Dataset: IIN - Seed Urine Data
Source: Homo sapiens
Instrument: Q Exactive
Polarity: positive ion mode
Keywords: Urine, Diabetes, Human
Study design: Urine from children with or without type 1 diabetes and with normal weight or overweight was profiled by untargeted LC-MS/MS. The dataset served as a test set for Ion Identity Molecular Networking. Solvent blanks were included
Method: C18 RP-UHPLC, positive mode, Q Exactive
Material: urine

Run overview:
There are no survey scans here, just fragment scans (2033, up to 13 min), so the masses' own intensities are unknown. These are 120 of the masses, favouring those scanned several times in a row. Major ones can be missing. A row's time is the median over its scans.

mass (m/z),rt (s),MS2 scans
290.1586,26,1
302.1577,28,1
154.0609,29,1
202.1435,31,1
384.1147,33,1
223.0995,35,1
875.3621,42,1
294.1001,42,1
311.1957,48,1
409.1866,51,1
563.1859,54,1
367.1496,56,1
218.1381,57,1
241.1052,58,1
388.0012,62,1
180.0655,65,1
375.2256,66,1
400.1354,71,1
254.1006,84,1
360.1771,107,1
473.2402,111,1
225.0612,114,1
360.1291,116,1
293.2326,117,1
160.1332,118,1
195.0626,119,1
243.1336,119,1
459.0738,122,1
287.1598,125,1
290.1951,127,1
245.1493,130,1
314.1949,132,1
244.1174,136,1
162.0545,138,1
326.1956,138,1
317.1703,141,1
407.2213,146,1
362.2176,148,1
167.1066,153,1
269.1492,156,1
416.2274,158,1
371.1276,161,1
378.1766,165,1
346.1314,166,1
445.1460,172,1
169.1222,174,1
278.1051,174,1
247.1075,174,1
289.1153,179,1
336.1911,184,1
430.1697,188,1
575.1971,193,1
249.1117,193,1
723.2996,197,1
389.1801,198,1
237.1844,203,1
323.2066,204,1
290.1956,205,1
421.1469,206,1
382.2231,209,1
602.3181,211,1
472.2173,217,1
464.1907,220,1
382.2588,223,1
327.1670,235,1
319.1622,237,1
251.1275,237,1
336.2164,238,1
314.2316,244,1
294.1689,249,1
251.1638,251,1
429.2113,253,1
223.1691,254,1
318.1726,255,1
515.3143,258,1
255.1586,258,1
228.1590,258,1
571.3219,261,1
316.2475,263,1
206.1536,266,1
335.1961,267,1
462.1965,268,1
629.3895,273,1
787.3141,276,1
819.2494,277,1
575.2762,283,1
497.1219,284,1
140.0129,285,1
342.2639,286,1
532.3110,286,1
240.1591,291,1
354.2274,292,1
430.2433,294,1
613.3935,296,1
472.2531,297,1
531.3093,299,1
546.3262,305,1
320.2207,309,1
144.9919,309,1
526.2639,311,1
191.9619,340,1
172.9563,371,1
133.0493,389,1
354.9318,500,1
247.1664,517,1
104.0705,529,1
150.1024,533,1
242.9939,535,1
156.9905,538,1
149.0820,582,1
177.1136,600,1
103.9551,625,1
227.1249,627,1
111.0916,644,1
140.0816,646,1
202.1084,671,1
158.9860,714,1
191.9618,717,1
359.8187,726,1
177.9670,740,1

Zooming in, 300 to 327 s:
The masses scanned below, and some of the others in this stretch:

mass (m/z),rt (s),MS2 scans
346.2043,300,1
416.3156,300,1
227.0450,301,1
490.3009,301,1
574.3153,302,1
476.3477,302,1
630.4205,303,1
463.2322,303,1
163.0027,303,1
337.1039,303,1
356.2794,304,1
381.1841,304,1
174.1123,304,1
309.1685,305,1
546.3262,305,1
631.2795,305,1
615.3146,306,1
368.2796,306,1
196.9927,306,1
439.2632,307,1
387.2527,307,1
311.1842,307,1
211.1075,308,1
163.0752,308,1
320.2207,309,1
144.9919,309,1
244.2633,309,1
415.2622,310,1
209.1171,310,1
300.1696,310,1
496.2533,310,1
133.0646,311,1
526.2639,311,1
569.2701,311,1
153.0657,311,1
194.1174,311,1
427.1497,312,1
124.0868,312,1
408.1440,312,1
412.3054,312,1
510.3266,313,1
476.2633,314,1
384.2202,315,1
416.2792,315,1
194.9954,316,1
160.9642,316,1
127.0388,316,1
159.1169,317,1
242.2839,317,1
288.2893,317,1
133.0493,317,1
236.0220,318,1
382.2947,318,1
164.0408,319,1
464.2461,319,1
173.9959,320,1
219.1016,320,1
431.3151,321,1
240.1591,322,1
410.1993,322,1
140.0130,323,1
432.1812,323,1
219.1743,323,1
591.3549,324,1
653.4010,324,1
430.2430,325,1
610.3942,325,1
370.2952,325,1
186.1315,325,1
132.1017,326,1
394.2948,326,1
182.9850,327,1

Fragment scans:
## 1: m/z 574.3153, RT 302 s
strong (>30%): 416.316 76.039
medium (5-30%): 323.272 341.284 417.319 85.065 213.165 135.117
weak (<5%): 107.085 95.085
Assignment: Ranked ion formulas (unconfirmed): C35H44NO6+, score 0.62; C27H48N3O8S+, score 0.38. If C35H44NO6+: assigned ions: 341.284 C24H37O+, 323.272 C24H35+, 213.165 C16H21+, 135.117 C10H15+, 107.085 C8H11+, 95.085 C7H11+, 85.065 C5H9O+, 76.039 C2H6NO2+.

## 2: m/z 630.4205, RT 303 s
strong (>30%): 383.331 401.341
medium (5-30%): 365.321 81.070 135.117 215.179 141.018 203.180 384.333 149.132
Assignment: Likely formula C33H56O10 ([M+NH4]+, ion C33H60NO10+). Estimated probability 0.96. Class: Steroids and steroid derivatives.
Fragment ions: 401.341 C27H45O2+; 215.179 C16H23+; 203.180 C15H23+; 149.132 C11H17+; 141.018 C6H5O4+; 135.117 C10H15+; 81.070 C6H9+

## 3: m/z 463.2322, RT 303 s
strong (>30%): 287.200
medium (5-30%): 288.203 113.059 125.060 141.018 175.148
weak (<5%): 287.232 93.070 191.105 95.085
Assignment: Ion formula probably C25H35O8+. Estimated probability 0.81.
Fragment ions: 287.200 C19H27O2+; 175.148 C13H19+; 141.018 C6H5O4+; 125.060 C7H9O2+; 113.059 C6H9O2+; 93.070 C7H9+

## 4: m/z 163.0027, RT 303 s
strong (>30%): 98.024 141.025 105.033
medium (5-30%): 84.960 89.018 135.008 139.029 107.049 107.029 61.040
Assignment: Losses from the precursor: CO to 135.008. By mass alone: 98.024 C4H4NO2+.

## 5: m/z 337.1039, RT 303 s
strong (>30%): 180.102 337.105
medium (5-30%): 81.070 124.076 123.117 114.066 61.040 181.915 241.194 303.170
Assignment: Ion formula probably C18H18NaO5+. A better scan would help confirm this. Some main peaks are unassigned, so the spectrum may be mixed.

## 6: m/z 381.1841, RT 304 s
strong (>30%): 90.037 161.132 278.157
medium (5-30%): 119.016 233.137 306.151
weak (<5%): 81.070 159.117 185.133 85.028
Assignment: Likely formula C19H28N2O4S ([M+H]+, ion C19H29N2O4S+). Estimated probability 0.87. Class: Carboxylic acids and derivatives.
Fragment ions: 306.151 C17H24NO2S+ (C2H5NO2 lost); 278.157 C16H24NOS+; 233.137 C15H21S+; 161.132 C12H17+; 119.016 C4H7O2S+; 90.037 C3H8NS+; 81.070 C6H9+

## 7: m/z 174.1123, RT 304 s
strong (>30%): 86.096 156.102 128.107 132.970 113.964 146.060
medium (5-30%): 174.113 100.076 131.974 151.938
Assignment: Likely formula C8H15NO3 ([M+H]+, ion C8H16NO3+). Estimated probability 0.74. Class: Carboxylic acids and derivatives.
Fragment ions: 174.113 precursor; 156.102 C8H14NO2+ (H2O lost); 128.107 C7H14NO+ (CH2O2 lost); 100.076 C5H10NO+ (C3H6O2 lost); 86.096 C5H12N+ (C3H4O3 lost)
Chance of each structure for C8H15NO3 [M+H]+: 0.23 N-acetyl-l-leucine, CC(=O)NC(CC(C)C)C(=O)O; 0.06 N-Acetyl-allo-isoleucine, CCC(C)C(NC(C)=O)C(=O)O; 0.71 none of these

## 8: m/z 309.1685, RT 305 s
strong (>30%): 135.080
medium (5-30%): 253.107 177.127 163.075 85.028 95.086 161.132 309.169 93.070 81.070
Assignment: Ion formula probably C17H25O5+. The call may need more than this one scan. Estimated probability 0.52.
Fragment ions: 309.169 precursor; 253.107 C13H17O5+ (C4H8 lost); 177.127 C12H17O+; 163.075 C10H11O2+; 161.132 C12H17+; 135.080 C9H11O+; 95.086 C7H11+; 93.070 C7H9+; 85.028 C4H5O2+; 81.070 C6H9+

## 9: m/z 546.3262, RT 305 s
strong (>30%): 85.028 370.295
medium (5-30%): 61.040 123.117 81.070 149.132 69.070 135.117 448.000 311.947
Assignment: Ion formula probably C27H48NO10+. Estimated probability 0.51.
Fragment ions: 370.295 C21H40NO4+; 149.132 C11H17+; 135.117 C10H15+; 123.117 C9H15+; 85.028 C4H5O2+; 81.070 C6H9+; 69.070 C5H9+

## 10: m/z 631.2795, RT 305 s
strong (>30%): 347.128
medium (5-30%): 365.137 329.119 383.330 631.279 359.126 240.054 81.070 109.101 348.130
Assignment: By mass alone: 109.101 C8H13+, 81.070 C6H9+.

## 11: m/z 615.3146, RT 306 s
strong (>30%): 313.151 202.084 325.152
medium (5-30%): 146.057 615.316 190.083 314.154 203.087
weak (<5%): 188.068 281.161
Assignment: Likely Urobilinogen, CCC1=C(C)C(Cc2[nH]c(Cc3[nH]c(CC4NC(=O)C(C)=C4CC)c(C)c3CCC(=O)O)c(CCC(=O)O)c2C)NC1=O (C33H44N4O6, [M+Na]+). Estimated probability 0.74. Class: Tetrapyrroles and derivatives.
Fragment ions: 615.316 precursor; 202.084 C10H13NNaO2+; 190.083 C9H13NNaO2+; 188.068 C9H11NNaO2+; 146.057 C7H9NNaO+
Chance of each structure for C33H44N4O6 [M+Na]+: 0.74 Urobilinogen, CCC1=C(C)C(Cc2[nH]c(Cc3[nH]c(CC4NC(=O)C(C)=C4CC)c(C)c3CCC(=O)O)c(CCC(=O)O)c2C)NC1=O; 0.08 CCC1=C(C)C(Cc2[nH]c(Cc3[nH]c(CC4NC(=O)C(CC)=C4C)c(C)c3CCC(=O)O)c(CCC(=O)O)c2C)NC1=O; 0.18 none of these

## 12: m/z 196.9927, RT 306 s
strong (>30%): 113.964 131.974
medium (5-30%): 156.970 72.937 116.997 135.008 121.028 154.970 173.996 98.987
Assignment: Likely inorganic or metal-containing ion. Estimated probability 0.80.

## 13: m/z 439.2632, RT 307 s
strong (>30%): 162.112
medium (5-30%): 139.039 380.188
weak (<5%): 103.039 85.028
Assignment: Ranked ion formulas (unconfirmed): C23H39N2O4S+, score 0.16. By mass alone: 162.112 C7H16NO3+, 139.039 C7H7O3+.

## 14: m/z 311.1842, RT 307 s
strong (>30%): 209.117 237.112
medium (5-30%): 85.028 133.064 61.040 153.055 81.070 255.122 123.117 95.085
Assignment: Likely formula C17H26O5 ([M+H]+, ion C17H27O5+). A better scan would help confirm this. Estimated probability 0.81.
Fragment ions: 255.122 C13H19O5+ (C4H8 lost); 237.112 C13H17O4+ (C4H10O lost); 209.117 C12H17O3+; 153.055 C8H9O3+; 133.064 C9H9O+; 123.117 C9H15+; 95.085 C7H11+; 85.028 C4H5O2+; 81.070 C6H9+

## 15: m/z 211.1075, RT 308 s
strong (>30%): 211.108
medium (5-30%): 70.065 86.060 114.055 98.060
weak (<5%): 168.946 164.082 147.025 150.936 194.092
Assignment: Tentatively Cyclic-Pro-hyp, O=C1C2CC(O)CN2C(=O)C2CCCN12 or a related isomer (C10H14N2O3, [M+H]+). Estimated probability 0.61. Class: Carboxylic acids and derivatives.
Fragment ions: 211.108 precursor; 114.055 C5H8NO2+ (C5H7NO lost); 98.060 C5H8NO+; 86.060 C4H8NO+; 70.065 C4H8N+

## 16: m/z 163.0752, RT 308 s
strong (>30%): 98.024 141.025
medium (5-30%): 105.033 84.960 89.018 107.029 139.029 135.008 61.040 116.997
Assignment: Ion formula C10H11O2+; adduct and structure open. Some main peaks are unassigned, so the spectrum may be mixed.

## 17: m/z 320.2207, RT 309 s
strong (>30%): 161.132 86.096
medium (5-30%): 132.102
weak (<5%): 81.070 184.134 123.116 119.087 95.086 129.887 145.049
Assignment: Likely formula C19H29NO3 ([M+H]+, ion C19H30NO3+). Estimated probability 0.98. Class: Carboxylic acids and derivatives.
Fragment ions: 161.132 C12H17+; 132.102 C6H14NO2+; 86.096 C5H12N+; 81.070 C6H9+
Chance of each structure for C19H29NO3 [M+H]+: 0.07 CCC(C)C(NC(=O)C(C)c1ccc(CC(C)C)cc1)C(=O)O; 0.07 CC(C)Cc1ccc(C(C)C(=O)NC(CC(C)C)C(=O)O)cc1; 0.86 none of these

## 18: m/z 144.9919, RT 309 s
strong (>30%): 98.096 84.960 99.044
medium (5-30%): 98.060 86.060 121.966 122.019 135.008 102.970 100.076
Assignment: Unknown.

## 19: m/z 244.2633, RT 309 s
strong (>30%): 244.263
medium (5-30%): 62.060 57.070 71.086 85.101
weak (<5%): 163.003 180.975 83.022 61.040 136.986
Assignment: Likely formula C15H33NO ([M+H]+, ion C15H34NO+). Estimated probability 0.90.
Fragment ions: 244.263 precursor; 85.101 C6H13+; 71.086 C5H11+; 62.060 C2H8NO+; 57.070 C4H9+
Chance of each structure for C15H33NO [M+H]+: 0.34 2-(tridecan-2-ylamino)ethanol, CCCCCCCCCCCC(C)NCCO; 0.06 2-tridecoxyethanamine, CCCCCCCCCCCCCOCCN; 0.60 none of these

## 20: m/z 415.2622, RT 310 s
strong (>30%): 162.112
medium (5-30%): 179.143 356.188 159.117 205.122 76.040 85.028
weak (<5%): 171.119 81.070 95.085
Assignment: Ranked ion formulas (unconfirmed): C21H39N2O4S+, score 0.65. If right, neutral C21H38N2O4S, [M+H]+. If C21H39N2O4S+: assigned ions: 356.188 C18H30NO4S+, 205.122 C13H17O2+, 179.143 C12H19O+, 162.112 C7H16NO3+, 159.117 C12H15+, 85.028 C4H5O2+, 76.040 C2H6NO2+.

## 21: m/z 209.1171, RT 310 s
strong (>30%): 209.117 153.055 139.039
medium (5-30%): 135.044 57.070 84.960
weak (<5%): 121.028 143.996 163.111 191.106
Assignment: Ion formula C12H17O3+; adduct and structure open. Estimated probability 1.00.
Fragment ions: 209.117 precursor; 163.111 C11H15O+ (CH2O2 lost); 153.055 C8H9O3+ (C4H8 lost); 139.039 C7H7O3+ (C5H10 lost); 135.044 C8H7O2+ (C4H10O lost); 121.028 C7H5O2+ (C5H12O lost); 57.070 C4H9+

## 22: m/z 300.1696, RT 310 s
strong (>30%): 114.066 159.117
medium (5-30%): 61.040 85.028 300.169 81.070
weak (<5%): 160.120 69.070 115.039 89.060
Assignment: Likely formula C17H21N3O2 ([M+H]+, ion C17H22N3O2+). Estimated probability 0.89.
Fragment ions: 300.169 precursor; 159.117 C12H15+; 114.066 C4H8N3O+; 85.028 C4H5O2+; 81.070 C6H9+

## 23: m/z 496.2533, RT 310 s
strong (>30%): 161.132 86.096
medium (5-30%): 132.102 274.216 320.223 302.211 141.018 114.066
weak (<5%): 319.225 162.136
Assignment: Ion formula probably C25H38NO9+. Estimated probability 0.61.
Fragment ions: 320.223 C19H30NO3+; 302.211 C19H28NO2+; 274.216 C18H28NO+; 161.132 C12H17+; 141.018 C6H5O4+; 132.102 C6H14NO2+; 86.096 C5H12N+

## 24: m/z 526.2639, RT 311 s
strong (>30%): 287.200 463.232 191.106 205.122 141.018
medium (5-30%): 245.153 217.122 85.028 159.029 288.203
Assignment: Likely formula C26H36O10 ([M+NH4]+, ion C26H40NO10+). Estimated probability 0.88. Class: Prenol lipids.
Fragment ions: 463.232 C25H35O8+ (CH5NO2 lost); 287.200 C19H27O2+; 245.153 C16H21O2+; 217.122 C14H17O2+; 205.122 C13H17O2+; 191.106 C12H15O2+; 159.029 C6H7O5+; 141.018 C6H5O4+; 85.028 C4H5O2+

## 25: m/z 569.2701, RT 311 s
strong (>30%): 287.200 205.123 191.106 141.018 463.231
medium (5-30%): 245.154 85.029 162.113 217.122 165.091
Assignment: Ranked ion formulas (unconfirmed): C27H41N2O11+, score 0.31; C30H42NaO9+, score 0.15. By mass alone: 162.113 C7H16NO3+, 141.018 C6H5O4+, 85.029 C4H5O2+.

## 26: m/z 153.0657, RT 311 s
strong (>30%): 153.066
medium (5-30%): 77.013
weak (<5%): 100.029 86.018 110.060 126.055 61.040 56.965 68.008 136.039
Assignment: Likely N1-Methyl-2-pyridone-5-carboxamide, Cn1cc(C(N)=O)ccc1=O (C7H8N2O2, [M+H]+). Estimated probability 0.86.
Fragment ions: 153.066 precursor; 136.039 C7H6NO2+ (NH3 lost); 126.055 C6H8NO2+ (HCN lost); 110.060 C6H8NO+ (HNCO lost); 77.013 C4HN2+ (C3H8O2 lost)
Chance of each structure for C7H8N2O2 [M+H]+: 0.86 N1-Methyl-2-pyridone-5-carboxamide, Cn1cc(C(N)=O)ccc1=O; 0.14 none of these

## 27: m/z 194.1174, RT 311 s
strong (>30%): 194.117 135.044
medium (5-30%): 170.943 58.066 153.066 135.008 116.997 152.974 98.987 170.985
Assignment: Ion formula C11H16NO2+; adduct and structure open. Estimated probability 0.96.
Fragment ions: 194.117 precursor; 135.044 C8H7O2+ (C3H9N lost); 58.066 C3H8N+

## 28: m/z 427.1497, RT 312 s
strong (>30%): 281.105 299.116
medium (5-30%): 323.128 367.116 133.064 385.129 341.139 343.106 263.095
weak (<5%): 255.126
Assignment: Ranked ion formulas (unconfirmed): C22H23N2O7+, score 0.78. If right, neutral C22H22N2O7, [M+H]+. If C22H23N2O7+: assigned product ions: 385.129 C21H21O7+, 367.116 C21H19O6+, 343.106 C21H15N2O3+, 341.139 C20H21O5+, 323.128 C20H19O4+, 133.064 C9H9O+.

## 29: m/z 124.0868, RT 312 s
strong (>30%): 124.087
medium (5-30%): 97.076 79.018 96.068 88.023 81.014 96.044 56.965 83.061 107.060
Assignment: Ion formula C6H10N3+; adduct and structure open.

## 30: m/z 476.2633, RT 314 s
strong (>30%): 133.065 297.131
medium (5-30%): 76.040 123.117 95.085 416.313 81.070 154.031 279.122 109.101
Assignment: Ion formula probably C26H38NO7+. Estimated probability 0.53.
Fragment ions: 279.122 C15H19O5+; 133.065 C9H9O+; 123.117 C9H15+; 109.101 C8H13+; 95.085 C7H11+; 81.070 C6H9+; 76.040 C2H6NO2+

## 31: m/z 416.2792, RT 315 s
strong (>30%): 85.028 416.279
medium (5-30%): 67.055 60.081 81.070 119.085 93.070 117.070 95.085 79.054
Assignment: Tentatively the lipid CAR 18:6 (C25H37NO4, [M+H]+). Estimated probability 0.69.
Fragment ions: 416.279 precursor; 119.085 C9H11+; 117.070 C9H9+; 95.085 C7H11+; 93.070 C7H9+; 85.028 C4H5O2+; 81.070 C6H9+; 79.054 C6H7+; 67.055 C5H7+; 60.081 C3H10N+

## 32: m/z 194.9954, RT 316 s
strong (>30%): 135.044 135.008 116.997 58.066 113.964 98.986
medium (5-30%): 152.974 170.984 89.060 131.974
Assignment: Probably not a sample metabolite as such: calcium adduct ion, CaC2H8N4O2Cl+. Estimated probability 0.63.

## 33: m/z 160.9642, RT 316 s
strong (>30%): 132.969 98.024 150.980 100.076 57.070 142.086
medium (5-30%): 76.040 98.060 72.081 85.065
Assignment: Losses from the precursor: CO to 132.969.

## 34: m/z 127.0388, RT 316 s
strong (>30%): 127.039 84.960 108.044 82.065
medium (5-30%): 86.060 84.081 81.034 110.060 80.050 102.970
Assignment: Losses from the precursor: CH2O2 to 81.034. By mass alone: 81.034 C5H5O+.

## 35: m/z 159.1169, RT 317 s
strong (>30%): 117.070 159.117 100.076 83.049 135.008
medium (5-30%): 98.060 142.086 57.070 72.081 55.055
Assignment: Losses from the precursor: C3H6 to 117.070. By mass alone: 117.070 C9H9+, 55.055 C4H7+.

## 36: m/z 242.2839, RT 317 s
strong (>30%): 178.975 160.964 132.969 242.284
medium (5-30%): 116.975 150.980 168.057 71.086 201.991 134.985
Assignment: Ion formula C16H36N+; adduct and structure open. Some main peaks are unassigned, so the spectrum may be mixed.

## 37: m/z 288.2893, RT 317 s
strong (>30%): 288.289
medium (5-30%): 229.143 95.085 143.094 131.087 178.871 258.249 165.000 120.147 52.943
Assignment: Ion formula probably C17H38NO2+.

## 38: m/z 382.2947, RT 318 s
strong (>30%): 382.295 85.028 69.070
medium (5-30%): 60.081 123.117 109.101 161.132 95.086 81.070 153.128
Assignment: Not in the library, but it fragments like CAR 18:2 offset by -42.0470 = -C3H6. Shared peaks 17, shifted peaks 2. So [M+H]+ of C22H39NO4. Suggests C3H6 fewer (shorter chain). The formula is firmer than the structure.
Fragment ions: 382.295 precursor; 161.132 C12H17+; 123.117 C9H15+; 109.101 C8H13+; 95.086 C7H11+; 85.028 C4H5O2+; 81.070 C6H9+; 69.070 C5H9+; 60.081 C3H10N+

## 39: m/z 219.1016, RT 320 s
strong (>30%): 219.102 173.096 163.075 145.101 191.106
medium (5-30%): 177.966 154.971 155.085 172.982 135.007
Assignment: Ion formula C13H15O3+; adduct and structure open. Estimated probability 0.93.
Fragment ions: 219.102 precursor; 191.106 C12H15O2+ (CO lost); 173.096 C12H13O+ (CH2O2 lost); 163.075 C10H11O2+ (C3H4O lost); 155.085 C12H11+ (CH2O2 + H2O lost); 145.101 C11H13+ (C2H2O3 lost)

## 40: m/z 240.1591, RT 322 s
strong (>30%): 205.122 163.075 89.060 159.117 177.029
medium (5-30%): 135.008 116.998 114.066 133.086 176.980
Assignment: Tentatively 2-Hydroxyibuprofen, CC(C(=O)O)c1ccc(CC(C)(C)O)cc1 or a related isomer (C13H18O3, [M+NH4]+). Estimated probability 0.62.
Fragment ions: 205.122 C13H17O2+ (H2O + NH3 lost); 163.075 C10H11O2+; 159.117 C12H15+
Chance of each structure for C13H18O3 [M+NH4]+: 0.23 2-Hydroxyibuprofen, CC(C(=O)O)c1ccc(CC(C)(C)O)cc1; 0.04 1-Hydroxyibuprofen, CC(C(=O)O)c1ccc(C(O)C(C)C)cc1; 0.73 none of these

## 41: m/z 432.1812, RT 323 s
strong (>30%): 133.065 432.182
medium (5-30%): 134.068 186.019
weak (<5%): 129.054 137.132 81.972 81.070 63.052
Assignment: Likely formula C21H31NO5S ([M+Na]+, ion C21H31NNaO5S+). This ion alone may not settle the call. Estimated probability 0.73.
Fragment ions: 432.182 precursor; 133.065 C9H9O+

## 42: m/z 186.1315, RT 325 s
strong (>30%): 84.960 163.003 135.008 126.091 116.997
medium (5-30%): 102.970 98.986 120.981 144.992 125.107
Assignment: Ion formula probably C9H17N2O2+. What was isolated is the M+1 isotope of that ion.

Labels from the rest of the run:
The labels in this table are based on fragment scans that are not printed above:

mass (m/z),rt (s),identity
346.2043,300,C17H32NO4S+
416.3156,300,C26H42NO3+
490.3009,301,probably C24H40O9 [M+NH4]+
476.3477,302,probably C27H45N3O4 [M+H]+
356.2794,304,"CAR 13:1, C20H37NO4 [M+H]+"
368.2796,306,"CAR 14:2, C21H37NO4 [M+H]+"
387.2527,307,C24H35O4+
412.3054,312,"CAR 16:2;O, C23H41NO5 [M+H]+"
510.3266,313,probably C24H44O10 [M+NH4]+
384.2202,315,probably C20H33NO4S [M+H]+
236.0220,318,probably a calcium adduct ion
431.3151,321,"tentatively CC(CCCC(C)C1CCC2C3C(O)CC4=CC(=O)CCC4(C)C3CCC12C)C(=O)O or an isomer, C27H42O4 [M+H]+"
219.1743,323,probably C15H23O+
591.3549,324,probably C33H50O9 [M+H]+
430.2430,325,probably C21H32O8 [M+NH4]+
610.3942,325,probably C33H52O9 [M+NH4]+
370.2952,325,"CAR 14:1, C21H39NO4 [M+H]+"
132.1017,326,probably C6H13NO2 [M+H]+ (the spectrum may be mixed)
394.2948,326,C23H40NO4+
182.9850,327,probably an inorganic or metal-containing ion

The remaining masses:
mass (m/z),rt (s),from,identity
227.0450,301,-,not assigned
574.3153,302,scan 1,not assigned
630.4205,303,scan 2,probably C33H56O10 [M+NH4]+
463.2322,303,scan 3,tentatively C25H35O8+
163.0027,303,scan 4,not assigned
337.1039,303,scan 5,tentatively C18H18NaO5+ (the spectrum may be mixed)
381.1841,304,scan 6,probably C19H28N2O4S [M+H]+
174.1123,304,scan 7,probably C8H15NO3 [M+H]+
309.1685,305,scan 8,tentatively C17H25O5+
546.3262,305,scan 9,tentatively C27H48NO10+
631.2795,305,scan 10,not assigned
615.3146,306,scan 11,"likely Urobilinogen, C33H44N4O6 [M+Na]+"
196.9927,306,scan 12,probably an inorganic or metal-containing ion
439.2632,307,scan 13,not assigned
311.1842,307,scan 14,probably C17H26O5 [M+H]+
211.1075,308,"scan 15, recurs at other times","tentatively Cyclic-Pro-hyp or an isomer, C10H14N2O3 [M+H]+ (perhaps background, or a peak's tail)"
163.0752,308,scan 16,probably C10H11O2+ (the spectrum may be mixed)
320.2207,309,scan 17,probably C19H29NO3 [M+H]+
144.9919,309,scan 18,not assigned
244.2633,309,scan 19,probably C15H33NO [M+H]+
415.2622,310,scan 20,not assigned
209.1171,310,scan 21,C12H17O3+
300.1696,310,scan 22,probably C17H21N3O2 [M+H]+
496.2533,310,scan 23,tentatively C25H38NO9+
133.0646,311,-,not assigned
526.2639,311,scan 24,probably C26H36O10 [M+NH4]+
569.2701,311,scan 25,not assigned
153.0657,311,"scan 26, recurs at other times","likely N1-Methyl-2-pyridone-5-carboxamide, C7H8N2O2 [M+H]+ (perhaps background, or a peak's tail)"
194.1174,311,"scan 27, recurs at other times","C11H16NO2+ (perhaps background, or a peak's tail)"
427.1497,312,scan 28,not assigned
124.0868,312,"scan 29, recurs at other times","probably C6H10N3+ (perhaps background, or a peak's tail)"
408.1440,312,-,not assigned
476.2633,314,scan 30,tentatively C26H38NO7+
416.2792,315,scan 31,"tentatively CAR 18:6, C25H37NO4 [M+H]+"
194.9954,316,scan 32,probably a calcium adduct ion
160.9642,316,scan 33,not assigned
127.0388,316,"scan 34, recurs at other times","not assigned (perhaps background, or a peak's tail)"
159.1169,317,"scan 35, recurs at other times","not assigned (perhaps background, or a peak's tail)"
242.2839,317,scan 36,probably C16H36N+ (the spectrum may be mixed)
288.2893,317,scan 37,tentatively C17H38NO2+
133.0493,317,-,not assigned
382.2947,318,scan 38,probably C22H39NO4 [M+H]+
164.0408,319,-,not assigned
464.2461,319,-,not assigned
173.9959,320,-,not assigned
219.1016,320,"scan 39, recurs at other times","C13H15O3+ (perhaps background, or a peak's tail)"
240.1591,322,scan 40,"tentatively 2-Hydroxyibuprofen or an isomer, C13H18O3 [M+NH4]+"
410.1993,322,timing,probably [M+H]+ of the molecule that gives 432.1812 (C21H31NO5S)
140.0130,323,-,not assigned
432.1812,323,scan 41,probably C21H31NO5S [M+Na]+
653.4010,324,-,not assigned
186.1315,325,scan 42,perhaps an isotope peak of C9H17N2O2+

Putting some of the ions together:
- At 323 s, 2 masses probably come from one molecule, C21H31NO5S: 432.1812 [M+Na]+ and 410.1993 [M+H]+.